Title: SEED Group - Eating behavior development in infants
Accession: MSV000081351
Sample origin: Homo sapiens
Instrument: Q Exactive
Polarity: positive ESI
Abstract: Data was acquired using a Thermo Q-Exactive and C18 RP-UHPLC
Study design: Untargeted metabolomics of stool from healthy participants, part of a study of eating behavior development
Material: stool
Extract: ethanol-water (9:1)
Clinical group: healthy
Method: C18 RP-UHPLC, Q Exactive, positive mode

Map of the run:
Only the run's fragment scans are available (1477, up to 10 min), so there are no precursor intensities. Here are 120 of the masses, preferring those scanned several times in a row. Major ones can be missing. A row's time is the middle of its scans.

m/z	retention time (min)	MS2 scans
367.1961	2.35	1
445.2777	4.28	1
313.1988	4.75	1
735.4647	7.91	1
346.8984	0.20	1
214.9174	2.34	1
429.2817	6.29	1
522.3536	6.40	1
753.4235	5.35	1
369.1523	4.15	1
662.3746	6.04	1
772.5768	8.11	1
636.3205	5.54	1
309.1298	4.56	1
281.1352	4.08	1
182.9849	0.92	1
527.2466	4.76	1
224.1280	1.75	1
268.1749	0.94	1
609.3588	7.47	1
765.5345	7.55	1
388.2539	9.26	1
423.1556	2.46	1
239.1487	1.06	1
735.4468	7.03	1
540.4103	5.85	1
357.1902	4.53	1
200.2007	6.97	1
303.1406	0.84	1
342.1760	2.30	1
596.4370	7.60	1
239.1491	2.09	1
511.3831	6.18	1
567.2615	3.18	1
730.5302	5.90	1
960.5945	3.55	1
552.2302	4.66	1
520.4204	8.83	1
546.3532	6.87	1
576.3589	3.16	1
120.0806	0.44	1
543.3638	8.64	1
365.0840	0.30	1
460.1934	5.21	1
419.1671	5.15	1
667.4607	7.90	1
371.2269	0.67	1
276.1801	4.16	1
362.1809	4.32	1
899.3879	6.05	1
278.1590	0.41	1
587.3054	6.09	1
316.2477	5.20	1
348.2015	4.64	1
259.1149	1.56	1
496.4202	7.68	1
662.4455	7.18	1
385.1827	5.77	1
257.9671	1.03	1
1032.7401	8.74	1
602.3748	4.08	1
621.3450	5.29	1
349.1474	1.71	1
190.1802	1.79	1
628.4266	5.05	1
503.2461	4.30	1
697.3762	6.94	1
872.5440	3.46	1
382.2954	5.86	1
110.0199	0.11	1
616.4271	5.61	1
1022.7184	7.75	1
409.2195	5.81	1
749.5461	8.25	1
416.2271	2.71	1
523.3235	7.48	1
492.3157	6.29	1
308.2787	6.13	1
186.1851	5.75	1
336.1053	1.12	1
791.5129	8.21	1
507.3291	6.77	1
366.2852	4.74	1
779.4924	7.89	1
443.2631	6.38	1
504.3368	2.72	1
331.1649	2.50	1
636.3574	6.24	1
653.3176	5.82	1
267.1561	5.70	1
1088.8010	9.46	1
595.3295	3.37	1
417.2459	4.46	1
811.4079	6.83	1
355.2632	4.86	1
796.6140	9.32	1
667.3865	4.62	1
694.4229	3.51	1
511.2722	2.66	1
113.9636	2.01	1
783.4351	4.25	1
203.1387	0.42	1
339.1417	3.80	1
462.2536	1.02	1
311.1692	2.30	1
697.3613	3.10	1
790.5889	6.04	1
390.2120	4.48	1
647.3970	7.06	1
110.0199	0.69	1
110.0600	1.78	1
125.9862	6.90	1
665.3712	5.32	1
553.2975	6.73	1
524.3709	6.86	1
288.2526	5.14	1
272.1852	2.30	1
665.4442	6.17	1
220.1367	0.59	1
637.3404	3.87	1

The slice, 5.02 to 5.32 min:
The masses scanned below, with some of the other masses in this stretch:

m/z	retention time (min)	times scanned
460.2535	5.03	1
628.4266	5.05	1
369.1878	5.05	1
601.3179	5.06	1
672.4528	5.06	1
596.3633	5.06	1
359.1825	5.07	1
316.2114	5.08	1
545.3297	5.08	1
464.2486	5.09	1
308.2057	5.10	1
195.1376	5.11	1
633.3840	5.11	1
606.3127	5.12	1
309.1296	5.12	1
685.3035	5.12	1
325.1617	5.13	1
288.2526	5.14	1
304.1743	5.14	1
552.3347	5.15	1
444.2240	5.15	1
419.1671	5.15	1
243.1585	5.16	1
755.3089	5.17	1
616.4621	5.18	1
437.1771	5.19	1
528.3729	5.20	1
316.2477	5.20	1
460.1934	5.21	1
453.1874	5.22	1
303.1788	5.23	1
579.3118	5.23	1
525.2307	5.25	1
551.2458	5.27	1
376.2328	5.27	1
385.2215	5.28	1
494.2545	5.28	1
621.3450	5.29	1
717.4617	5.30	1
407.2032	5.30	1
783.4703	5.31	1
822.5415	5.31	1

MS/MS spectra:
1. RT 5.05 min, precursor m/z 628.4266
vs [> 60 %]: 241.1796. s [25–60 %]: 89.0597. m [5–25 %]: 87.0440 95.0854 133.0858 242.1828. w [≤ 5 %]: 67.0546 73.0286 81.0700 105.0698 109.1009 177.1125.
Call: Likely formula C30H58O12 ([M+NH4]+, ion C30H62NO12+). Confidence 0.84.
Fragment ions: 81.0700 C6H9+; 87.0440 C4H7O2+; 89.0597 C4H9O2+; 95.0854 C7H11+; 177.1125 C8H17O4+; 241.1796 C14H25O3+

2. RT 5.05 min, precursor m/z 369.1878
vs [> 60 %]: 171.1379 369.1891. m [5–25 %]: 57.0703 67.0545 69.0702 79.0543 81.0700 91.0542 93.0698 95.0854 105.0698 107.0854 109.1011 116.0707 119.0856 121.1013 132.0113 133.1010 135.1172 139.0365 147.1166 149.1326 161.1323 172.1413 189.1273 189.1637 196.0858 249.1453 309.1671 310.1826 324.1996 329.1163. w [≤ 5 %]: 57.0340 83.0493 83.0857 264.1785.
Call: Tentative composition C17H30NaO7+. A better scan would help confirm this. Confidence 0.72.
Fragment ions: 57.0340 C3H5O+; 57.0703 C4H9+; 67.0545 C5H7+; 69.0702 C5H9+; 79.0543 C6H7+; 81.0700 C6H9+; 83.0493 C5H7O+; 83.0857 C6H11+; 91.0542 C7H7+; 93.0698 C7H9+; 95.0854 C7H11+; 105.0698 C8H9+; 107.0854 C8H11+; 109.1011 C8H13+; 119.0856 C9H11+; 121.1013 C9H13+; 135.1172 C10H15+; 139.0365 C5H8NaO3+; 147.1166 C11H15+; 149.1326 C11H17+; 161.1323 C12H17+; 171.1379 C10H19O2+; 189.1273 C13H17O+; 189.1637 C14H21+; 249.1453 C13H22NaO3+; 309.1671 C15H26NaO5+ (C2H4O2 lost); 369.1891 precursor

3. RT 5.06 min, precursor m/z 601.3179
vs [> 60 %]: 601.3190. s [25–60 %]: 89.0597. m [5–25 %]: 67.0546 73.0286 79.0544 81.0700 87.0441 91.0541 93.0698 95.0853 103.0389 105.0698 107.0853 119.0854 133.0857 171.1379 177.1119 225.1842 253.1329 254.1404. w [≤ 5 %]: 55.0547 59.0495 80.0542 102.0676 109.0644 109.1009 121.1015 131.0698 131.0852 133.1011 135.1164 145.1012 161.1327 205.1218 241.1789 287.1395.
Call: Likely formula C28H50O12 ([M+Na]+, ion C28H50NaO12+). Another ion of the same compound would help confirm this. Confidence 0.72.
Fragment ions: 55.0547 C4H7+; 59.0495 C3H7O+; 67.0546 C5H7+; 73.0286 C3H5O2+; 79.0544 C6H7+; 81.0700 C6H9+; 87.0441 C4H7O2+; 89.0597 C4H9O2+; 91.0541 C7H7+; 93.0698 C7H9+; 95.0853 C7H11+; 103.0389 C4H7O3+; 105.0698 C8H9+; 107.0853 C8H11+; 109.0644 C7H9O+; 109.1009 C8H13+; 119.0854 C9H11+; 121.1015 C9H13+; 131.0698 C6H11O3+; 131.0852 C10H11+; 135.1164 C10H15+; 145.1012 C11H13+; 161.1327 C12H17+; 171.1379 C10H19O2+; 177.1119 C8H17O4+; 205.1218 C13H17O2+; 225.1842 C14H25O2+; 241.1789 C14H25O3+; 601.3190 precursor

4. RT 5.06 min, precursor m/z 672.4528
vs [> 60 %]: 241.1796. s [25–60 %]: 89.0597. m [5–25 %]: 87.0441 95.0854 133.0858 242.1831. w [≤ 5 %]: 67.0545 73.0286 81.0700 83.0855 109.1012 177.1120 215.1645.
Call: Likely formula C32H62O13 ([M+NH4]+, ion C32H66NO13+). Confidence 0.86.
Fragment ions: 81.0700 C6H9+; 87.0441 C4H7O2+; 89.0597 C4H9O2+; 95.0854 C7H11+; 241.1796 C14H25O3+

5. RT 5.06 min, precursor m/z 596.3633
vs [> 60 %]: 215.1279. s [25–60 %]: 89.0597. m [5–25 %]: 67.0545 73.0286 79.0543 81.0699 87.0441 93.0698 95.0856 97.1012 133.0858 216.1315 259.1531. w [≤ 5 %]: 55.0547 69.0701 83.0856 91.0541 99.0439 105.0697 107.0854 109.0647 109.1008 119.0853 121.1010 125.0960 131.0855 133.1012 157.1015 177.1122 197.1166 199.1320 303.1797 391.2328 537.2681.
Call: Comes out with scan 3, and the two masses fit one molecule, C28H50O12, as [M+Na]+ there and [M+NH4]+ here. That would make the ion C28H54NO12+.
Fragment ions: 67.0545 C5H7+; 73.0286 C3H5O2+; 79.0543 C6H7+; 81.0699 C6H9+; 87.0441 C4H7O2+; 89.0597 C4H9O2+; 93.0698 C7H9+; 95.0856 C7H11+; 97.1012 C7H13+; 109.0647 C7H9O+; 125.0960 C8H13O+; 177.1122 C8H17O4+; 197.1166 C11H17O3+; 215.1279 C11H19O4+; 259.1531 C13H23O5+; 391.2328 C19H35O8+
Ranked candidates for C28H50O12 [M+NH4]+: O=C(O)CCCCCCCC(=O)OCCOCCOCCOCCOCCOC(=O)CCCCCCCC(=O)O (in silico) (10%); other (90%)

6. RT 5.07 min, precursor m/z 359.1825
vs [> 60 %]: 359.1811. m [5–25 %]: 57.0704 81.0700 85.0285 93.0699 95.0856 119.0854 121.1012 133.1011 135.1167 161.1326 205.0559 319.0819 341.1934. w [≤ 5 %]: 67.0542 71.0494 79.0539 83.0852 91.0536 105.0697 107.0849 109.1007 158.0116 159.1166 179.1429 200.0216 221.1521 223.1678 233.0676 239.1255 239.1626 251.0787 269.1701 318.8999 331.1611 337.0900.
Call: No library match. No formula scored well. Small ions: 161.1326 C12H17+, 159.1166 C12H15+, 135.1167 C10H15+, 121.1012 C9H13+, 119.0854 C9H11+, 109.1007 C8H13+, 107.0849 C8H11+, 105.0697 C8H9+, 95.0856 C7H11+, 93.0699 C7H9+, 91.0536 C7H7+, 85.0285 C4H5O2+, 83.0852 C6H11+, 81.0700 C6H9+, 79.0539 C6H7+, 71.0494 C4H7O+, 67.0542 C5H7+, 57.0704 C4H9+. Often a marker: 91.0536 (benzyl or tropylium); isomers are possible.

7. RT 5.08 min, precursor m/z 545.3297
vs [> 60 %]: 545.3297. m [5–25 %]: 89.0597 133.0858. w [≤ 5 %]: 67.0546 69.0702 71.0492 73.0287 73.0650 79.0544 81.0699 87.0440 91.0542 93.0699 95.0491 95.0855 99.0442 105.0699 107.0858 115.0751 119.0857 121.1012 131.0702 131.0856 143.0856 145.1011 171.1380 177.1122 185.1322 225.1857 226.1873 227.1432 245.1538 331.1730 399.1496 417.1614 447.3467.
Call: Tentative composition C26H50NaO10+. Another ion of the same compound would help confirm this. Confidence 0.67.
Fragment ions: 67.0546 C5H7+; 69.0702 C5H9+; 71.0492 C4H7O+; 73.0287 C3H5O2+; 73.0650 C4H9O+; 79.0544 C6H7+; 81.0699 C6H9+; 87.0440 C4H7O2+; 89.0597 C4H9O2+; 91.0542 C7H7+; 93.0699 C7H9+; 95.0491 C6H7O+; 95.0855 C7H11+; 99.0442 C5H7O2+; 105.0699 C8H9+; 107.0858 C8H11+; 115.0751 C6H11O2+; 119.0857 C9H11+; 121.1012 C9H13+; 131.0702 C6H11O3+; 131.0856 C10H11+; 143.0856 C11H11+; 145.1011 C11H13+; 171.1380 C10H19O2+; 177.1122 C8H17O4+; 185.1322 C14H17+; 225.1857 C14H25O2+; 227.1432 C16H19O+; 245.1538 C16H21O2+; 331.1730 C14H28NaO7+; 545.3297 precursor

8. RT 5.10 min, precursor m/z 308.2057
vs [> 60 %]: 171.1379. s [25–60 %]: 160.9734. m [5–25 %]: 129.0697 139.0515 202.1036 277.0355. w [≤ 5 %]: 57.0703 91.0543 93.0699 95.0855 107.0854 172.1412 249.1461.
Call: Likely formula C14H26O6 ([M+NH4]+, ion C14H30NO6+). Confidence 0.90.
Fragment ions: 57.0703 C4H9+; 91.0543 C7H7+; 129.0697 C10H9+; 171.1379 C10H19O2+
Ranked candidates for C14H26O6 [M+NH4]+: 2-[2-(2-octanoyloxyethoxy)ethoxy]acetic acid, CCCCCCCC(=O)OCCOCCOCC(=O)O (49%); other (51%)

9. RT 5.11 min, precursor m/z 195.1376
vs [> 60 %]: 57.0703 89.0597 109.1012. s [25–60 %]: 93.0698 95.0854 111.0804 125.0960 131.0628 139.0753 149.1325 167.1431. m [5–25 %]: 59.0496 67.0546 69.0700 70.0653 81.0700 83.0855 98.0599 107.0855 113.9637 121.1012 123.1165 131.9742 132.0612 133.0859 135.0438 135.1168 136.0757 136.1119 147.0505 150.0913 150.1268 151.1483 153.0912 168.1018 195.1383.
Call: Likely formula C12H18O2 ([M+H]+, ion C12H19O2+). Confidence 0.87.
Fragment ions: 57.0703 C4H9+; 59.0496 C3H7O+; 67.0546 C5H7+; 69.0700 C5H9+; 81.0700 C6H9+; 83.0855 C6H11+; 93.0698 C7H9+; 95.0854 C7H11+; 107.0855 C8H11+ (C4H8O2 lost); 109.1012 C8H13+ (C4H6O2 lost); 111.0804 C7H11O+ (C5H8O lost); 121.1012 C9H13+ (C3H6O2 lost); 123.1165 C9H15+ (C3H4O2 lost); 125.0960 C8H13O+ (C4H6O lost); 135.1168 C10H15+ (C2H4O2 lost); 139.0753 C8H11O2+ (C4H8 lost); 149.1325 C11H17+ (CH2O2 lost); 151.1483 C11H19+ (CO2 lost); 153.0912 C9H13O2+ (C3H6 lost); 167.1431 C11H19O+ (CO lost); 195.1383 precursor

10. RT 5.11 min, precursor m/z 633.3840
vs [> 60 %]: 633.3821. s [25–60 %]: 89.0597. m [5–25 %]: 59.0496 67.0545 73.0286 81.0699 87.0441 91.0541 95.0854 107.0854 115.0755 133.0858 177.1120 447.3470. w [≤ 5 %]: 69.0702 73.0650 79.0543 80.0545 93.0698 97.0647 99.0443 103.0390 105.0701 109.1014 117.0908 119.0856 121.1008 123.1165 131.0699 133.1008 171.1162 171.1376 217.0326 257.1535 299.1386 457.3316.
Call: Comes out with scan 1, and the two masses fit one molecule, C30H58O12, as [M+NH4]+ there and [M+Na]+ here. That would make the ion C30H58NaO12+.
Fragment ions: 59.0496 C3H7O+; 67.0545 C5H7+; 69.0702 C5H9+; 73.0286 C3H5O2+; 73.0650 C4H9O+; 79.0543 C6H7+; 81.0699 C6H9+; 87.0441 C4H7O2+; 89.0597 C4H9O2+; 91.0541 C7H7+; 93.0698 C7H9+; 95.0854 C7H11+; 97.0647 C6H9O+; 99.0443 C5H7O2+; 103.0390 C4H7O3+; 105.0701 C8H9+; 107.0854 C8H11+; 109.1014 C8H13+; 115.0755 C6H11O2+; 117.0908 C6H13O2+; 119.0856 C9H11+; 121.1008 C9H13+; 123.1165 C9H15+; 131.0699 C6H11O3+; 171.1162 C13H15+; 171.1376 C10H19O2+; 177.1120 C8H17O4+; 217.0326 C6H10NaO7+; 257.1535 C17H21O2+; 447.3470 C28H47O4+; 457.3316 C29H45O4+; 633.3821 precursor

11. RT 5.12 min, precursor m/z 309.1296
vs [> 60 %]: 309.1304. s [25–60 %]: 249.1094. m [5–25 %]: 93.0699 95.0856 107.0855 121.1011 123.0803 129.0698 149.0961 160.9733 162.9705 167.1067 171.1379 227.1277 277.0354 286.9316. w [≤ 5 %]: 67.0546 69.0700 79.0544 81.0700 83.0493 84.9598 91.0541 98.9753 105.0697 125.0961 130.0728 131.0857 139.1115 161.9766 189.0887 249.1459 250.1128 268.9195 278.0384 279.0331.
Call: Tentative composition C14H22NaO6+. Confidence 0.72.
Fragment ions: 67.0546 C5H7+; 69.0700 C5H9+; 79.0544 C6H7+; 81.0700 C6H9+; 83.0493 C5H7O+; 91.0541 C7H7+; 93.0699 C7H9+; 95.0856 C7H11+; 105.0697 C8H9+; 107.0855 C8H11+; 121.1011 C9H13+; 123.0803 C8H11O+; 125.0961 C8H13O+; 129.0698 C10H9+; 131.0857 C10H11+; 139.1115 C9H15O+; 149.0961 C10H13O+; 167.1067 C10H15O2+; 171.1379 C10H19O2+; 189.0887 C10H14NaO2+; 227.1277 C12H19O4+ (C2H3NaO2 lost); 249.1094 C12H18NaO4+ (C2H4O2 lost); 309.1304 precursor

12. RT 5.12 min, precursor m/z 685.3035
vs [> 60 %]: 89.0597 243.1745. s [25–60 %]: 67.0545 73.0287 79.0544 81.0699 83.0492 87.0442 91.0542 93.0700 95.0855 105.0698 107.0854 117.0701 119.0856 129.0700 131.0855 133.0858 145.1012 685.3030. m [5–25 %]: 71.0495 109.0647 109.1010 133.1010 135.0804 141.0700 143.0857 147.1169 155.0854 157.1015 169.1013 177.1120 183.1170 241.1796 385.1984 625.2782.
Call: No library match. Candidate ion formulas, none certain: C28H49N2O17+, score 0.23; C33H49O15+, score 0.18. Small ions: 169.1013 C13H13+, 157.1015 C12H13+, 155.0854 C12H11+, 147.1169 C11H15+, 145.1012 C11H13+, 143.0857 C11H11+, 141.0700 C11H9+, 135.0804 C9H11O+, 131.0855 C10H11+, 129.0700 C10H9+, 119.0856 C9H11+, 117.0701 C9H9+, 109.1010 C8H13+, 109.0647 C7H9O+, 107.0854 C8H11+, 105.0698 C8H9+, 95.0855 C7H11+, 93.0700 C7H9+, 91.0542 C7H7+, 89.0597 C4H9O2+, 87.0442 C4H7O2+, 83.0492 C5H7O+, 81.0699 C6H9+, 79.0544 C6H7+, 73.0287 C3H5O2+, 71.0495 C4H7O+, 67.0545 C5H7+. Often a marker: 91.0542 (benzyl or tropylium), 89.0597 (polyethylene glycol unit); isomers are possible.

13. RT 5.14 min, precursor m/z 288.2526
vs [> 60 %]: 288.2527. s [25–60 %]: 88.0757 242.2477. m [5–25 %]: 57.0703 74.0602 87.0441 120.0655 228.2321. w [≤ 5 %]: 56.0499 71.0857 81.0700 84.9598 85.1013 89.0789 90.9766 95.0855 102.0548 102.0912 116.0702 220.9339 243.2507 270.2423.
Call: Likely formula C16H33NO3 ([M+H]+, ion C16H34NO3+). Confidence 0.96. Class: Carboxylic acids and derivatives.
Fragment ions: 56.0499 C3H6N+; 57.0703 C4H9+; 71.0857 C5H11+; 74.0602 C3H8NO+; 81.0700 C6H9+; 87.0441 C4H7O2+; 88.0757 C4H10NO+; 95.0855 C7H11+; 102.0548 C4H8NO2+; 120.0655 C4H10NO3+; 228.2321 C14H30NO+ (C2H4O2 lost); 242.2477 C15H32NO+ (CH2O2 lost); 270.2423 C16H32NO2+ (H2O lost); 288.2527 precursor
Ranked candidates for C16H33NO3 [M+H]+: 2-[dodecyl(2-hydroxyethyl)amino]acetic acid, CCCCCCCCCCCCN(CCO)CC(=O)O (25%); other (75%)

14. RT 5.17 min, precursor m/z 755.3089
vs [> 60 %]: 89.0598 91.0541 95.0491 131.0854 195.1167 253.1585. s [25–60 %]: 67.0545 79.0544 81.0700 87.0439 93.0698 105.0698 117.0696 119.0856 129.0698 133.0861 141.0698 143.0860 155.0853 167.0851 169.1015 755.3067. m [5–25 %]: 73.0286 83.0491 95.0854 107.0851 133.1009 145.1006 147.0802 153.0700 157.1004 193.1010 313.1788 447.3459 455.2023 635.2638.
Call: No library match. Candidate ion formulas, none certain: C31H51N2O19+, score 0.73; C36H51O17+, score 0.21. If C31H51N2O19+: fragments: 635.2638 C27H43N2O15+, 455.2023 C21H31N2O9+, 313.1788 C20H25O3+, 253.1585 C18H21O+, 195.1167 C15H15+, 193.1010 C15H13+, 169.1015 C13H13+, 167.0851 C13H11+, 157.1004 C12H13+, 155.0853 C12H11+, 153.0700 C12H9+, 147.0802 C10H11O+, 145.1006 C11H13+, 143.0860 C11H11+, 141.0698 C11H9+, 131.0854 C10H11+, 129.0698 C10H9+, 119.0856 C9H11+, 117.0696 C9H9+, 107.0851 C8H11+, 105.0698 C8H9+, 95.0854 C7H11+, 95.0491 C6H7O+, 93.0698 C7H9+, 91.0541 C7H7+, 89.0598 C4H9O2+, 87.0439 C4H7O2+, 83.0491 C5H7O+, 81.0700 C6H9+, 79.0544 C6H7+, 73.0286 C3H5O2+, 67.0545 C5H7+.

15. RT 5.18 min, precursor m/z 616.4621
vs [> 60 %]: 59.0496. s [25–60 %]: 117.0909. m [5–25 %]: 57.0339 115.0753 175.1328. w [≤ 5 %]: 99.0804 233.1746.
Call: [M+NH4]+ of C30H62O11, probably PPG (10), CC(O)COC(C)COC(C)COC(C)COC(C)COC(C)COC(C)COC(C)COC(C)COC(C)CO. Confidence 0.81. Class: Organooxygen compounds.
Fragment ions: 57.0339 C3H5O+; 59.0496 C3H7O+; 115.0753 C6H11O2+; 117.0909 C6H13O2+; 175.1328 C9H19O3+
Ranked candidates for C30H62O11 [M+NH4]+: PPG (10), CC(O)COC(C)COC(C)COC(C)COC(C)COC(C)COC(C)COC(C)COC(C)COC(C)CO (81%); CC(O)COC(C)COC(C)COC(C)COC(C)COCC(C)OCC(C)OCC(C)OCC(C)OCC(C)O (6%); other (13%)

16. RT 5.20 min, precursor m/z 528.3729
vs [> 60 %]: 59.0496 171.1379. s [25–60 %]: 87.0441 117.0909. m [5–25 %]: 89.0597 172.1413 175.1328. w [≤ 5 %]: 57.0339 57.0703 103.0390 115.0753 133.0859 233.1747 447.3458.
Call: [M+NH4]+ of C25H50O10; best candidate, uncertain: CCCCCCCC(=O)OCCOCCOCCOCCOCCOCCOCCOCCOC. Confidence 0.53.
Fragment ions: 57.0339 C3H5O+; 59.0496 C3H7O+; 87.0441 C4H7O2+; 89.0597 C4H9O2+; 117.0909 C6H13O2+; 171.1379 C10H19O2+; 175.1328 C9H19O3+
Ranked candidates for C25H50O10 [M+NH4]+: CCCCCCCC(=O)OCCOCCOCCOCCOCCOCCOCCOCCOC (53%); other (47%)

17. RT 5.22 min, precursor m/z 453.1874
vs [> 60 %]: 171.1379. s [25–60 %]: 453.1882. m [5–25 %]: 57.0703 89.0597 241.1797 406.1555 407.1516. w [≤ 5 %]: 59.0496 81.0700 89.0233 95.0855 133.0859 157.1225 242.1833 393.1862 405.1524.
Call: Likely formula C24H30O7 ([M+Na]+, ion C24H30NaO7+). Another ion of the same compound would help confirm this. Confidence 0.73.
Fragment ions: 57.0703 C4H9+; 89.0233 C3H5O3+; 95.0855 C7H11+; 157.1225 C9H17O2+; 171.1379 C10H19O2+; 241.1797 C14H25O3+; 453.1882 precursor

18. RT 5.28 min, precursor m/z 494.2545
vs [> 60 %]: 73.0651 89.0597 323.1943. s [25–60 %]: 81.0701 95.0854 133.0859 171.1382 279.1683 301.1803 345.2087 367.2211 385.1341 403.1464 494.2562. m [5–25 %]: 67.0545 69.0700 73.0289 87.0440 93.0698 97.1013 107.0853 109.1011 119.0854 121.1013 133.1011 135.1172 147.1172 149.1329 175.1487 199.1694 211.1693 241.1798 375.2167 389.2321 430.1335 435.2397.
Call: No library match. No formula scored well. Small ions: 171.1382 C10H19O2+, 149.1329 C11H17+, 147.1172 C11H15+, 135.1172 C10H15+, 121.1013 C9H13+, 119.0854 C9H11+, 109.1011 C8H13+, 107.0853 C8H11+, 97.1013 C7H13+, 95.0854 C7H11+, 93.0698 C7H9+, 89.0597 C4H9O2+, 87.0440 C4H7O2+, 81.0701 C6H9+, 73.0651 C4H9O+, 73.0289 C3H5O2+, 69.0700 C5H9+, 67.0545 C5H7+. Often a marker: 89.0597 (polyethylene glycol unit); isomers are possible.

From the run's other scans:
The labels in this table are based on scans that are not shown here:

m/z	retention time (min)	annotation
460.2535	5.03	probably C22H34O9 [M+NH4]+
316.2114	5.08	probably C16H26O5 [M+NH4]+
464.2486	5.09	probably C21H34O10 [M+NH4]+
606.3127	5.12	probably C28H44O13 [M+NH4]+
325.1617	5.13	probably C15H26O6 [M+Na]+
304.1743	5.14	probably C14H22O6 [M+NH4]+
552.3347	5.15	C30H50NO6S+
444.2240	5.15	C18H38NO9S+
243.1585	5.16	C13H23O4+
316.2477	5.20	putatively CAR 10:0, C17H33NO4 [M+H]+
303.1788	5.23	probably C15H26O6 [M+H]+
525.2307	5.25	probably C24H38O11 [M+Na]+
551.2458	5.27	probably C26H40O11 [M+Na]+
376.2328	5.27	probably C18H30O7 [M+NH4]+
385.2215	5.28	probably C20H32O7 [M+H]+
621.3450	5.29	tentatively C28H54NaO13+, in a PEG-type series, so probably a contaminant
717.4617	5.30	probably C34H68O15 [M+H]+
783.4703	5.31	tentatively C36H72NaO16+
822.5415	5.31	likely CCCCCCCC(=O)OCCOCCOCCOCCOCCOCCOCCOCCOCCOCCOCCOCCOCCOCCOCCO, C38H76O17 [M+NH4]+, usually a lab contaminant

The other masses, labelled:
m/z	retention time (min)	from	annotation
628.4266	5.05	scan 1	probably C30H58O12 [M+NH4]+
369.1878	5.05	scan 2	tentatively C17H30NaO7+
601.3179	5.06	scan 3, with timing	probably [M+Na]+ of the molecule that gives 596.3633 (C28H50O12)
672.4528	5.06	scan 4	probably C32H62O13 [M+NH4]+
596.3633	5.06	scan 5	probably C28H50O12 [M+NH4]+
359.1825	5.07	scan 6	no label
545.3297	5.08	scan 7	tentatively C26H50NaO10+
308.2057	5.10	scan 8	probably C14H26O6 [M+NH4]+
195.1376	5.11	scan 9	probably C12H18O2 [M+H]+
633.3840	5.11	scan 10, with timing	probably [M+Na]+ of the molecule that gives 628.4266 (C30H58O12)
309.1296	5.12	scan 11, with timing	probably [M+Na]+ of the molecule that gives 304.1743 (C14H22O6)
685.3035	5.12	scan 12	no label
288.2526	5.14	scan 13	probably C16H33NO3 [M+H]+
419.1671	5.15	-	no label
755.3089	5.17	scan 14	no label
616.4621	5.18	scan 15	likely PPG (10), C30H62O11 [M+NH4]+, usually a lab contaminant
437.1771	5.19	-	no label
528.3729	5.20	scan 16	tentatively CCCCCCCC(=O)OCCOCCOCCOCCOCCOCCOCCOCCOC, C25H50O10 [M+NH4]+, usually a lab contaminant
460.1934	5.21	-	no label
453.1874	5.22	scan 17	probably C24H30O7 [M+Na]+
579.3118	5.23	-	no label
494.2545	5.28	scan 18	no label
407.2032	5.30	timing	probably [M+Na]+ of the molecule that gives 385.2215 (C20H32O7)

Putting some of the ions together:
- At 5.05 min, 2 masses probably come from one molecule, C30H58O12: 628.4266 [M+NH4]+ and 633.3840 [M+Na]+.
- At 5.06 min, 2 masses probably come from one molecule, C28H50O12: 596.3633 [M+NH4]+ and 601.3179 [M+Na]+.
- At 5.14 min, 2 masses probably come from one molecule, C14H22O6: 304.1743 [M+NH4]+ and 309.1296 [M+Na]+.
- At 5.28 min, 2 masses probably come from one molecule, C20H32O7: 385.2215 [M+H]+ and 407.2032 [M+Na]+.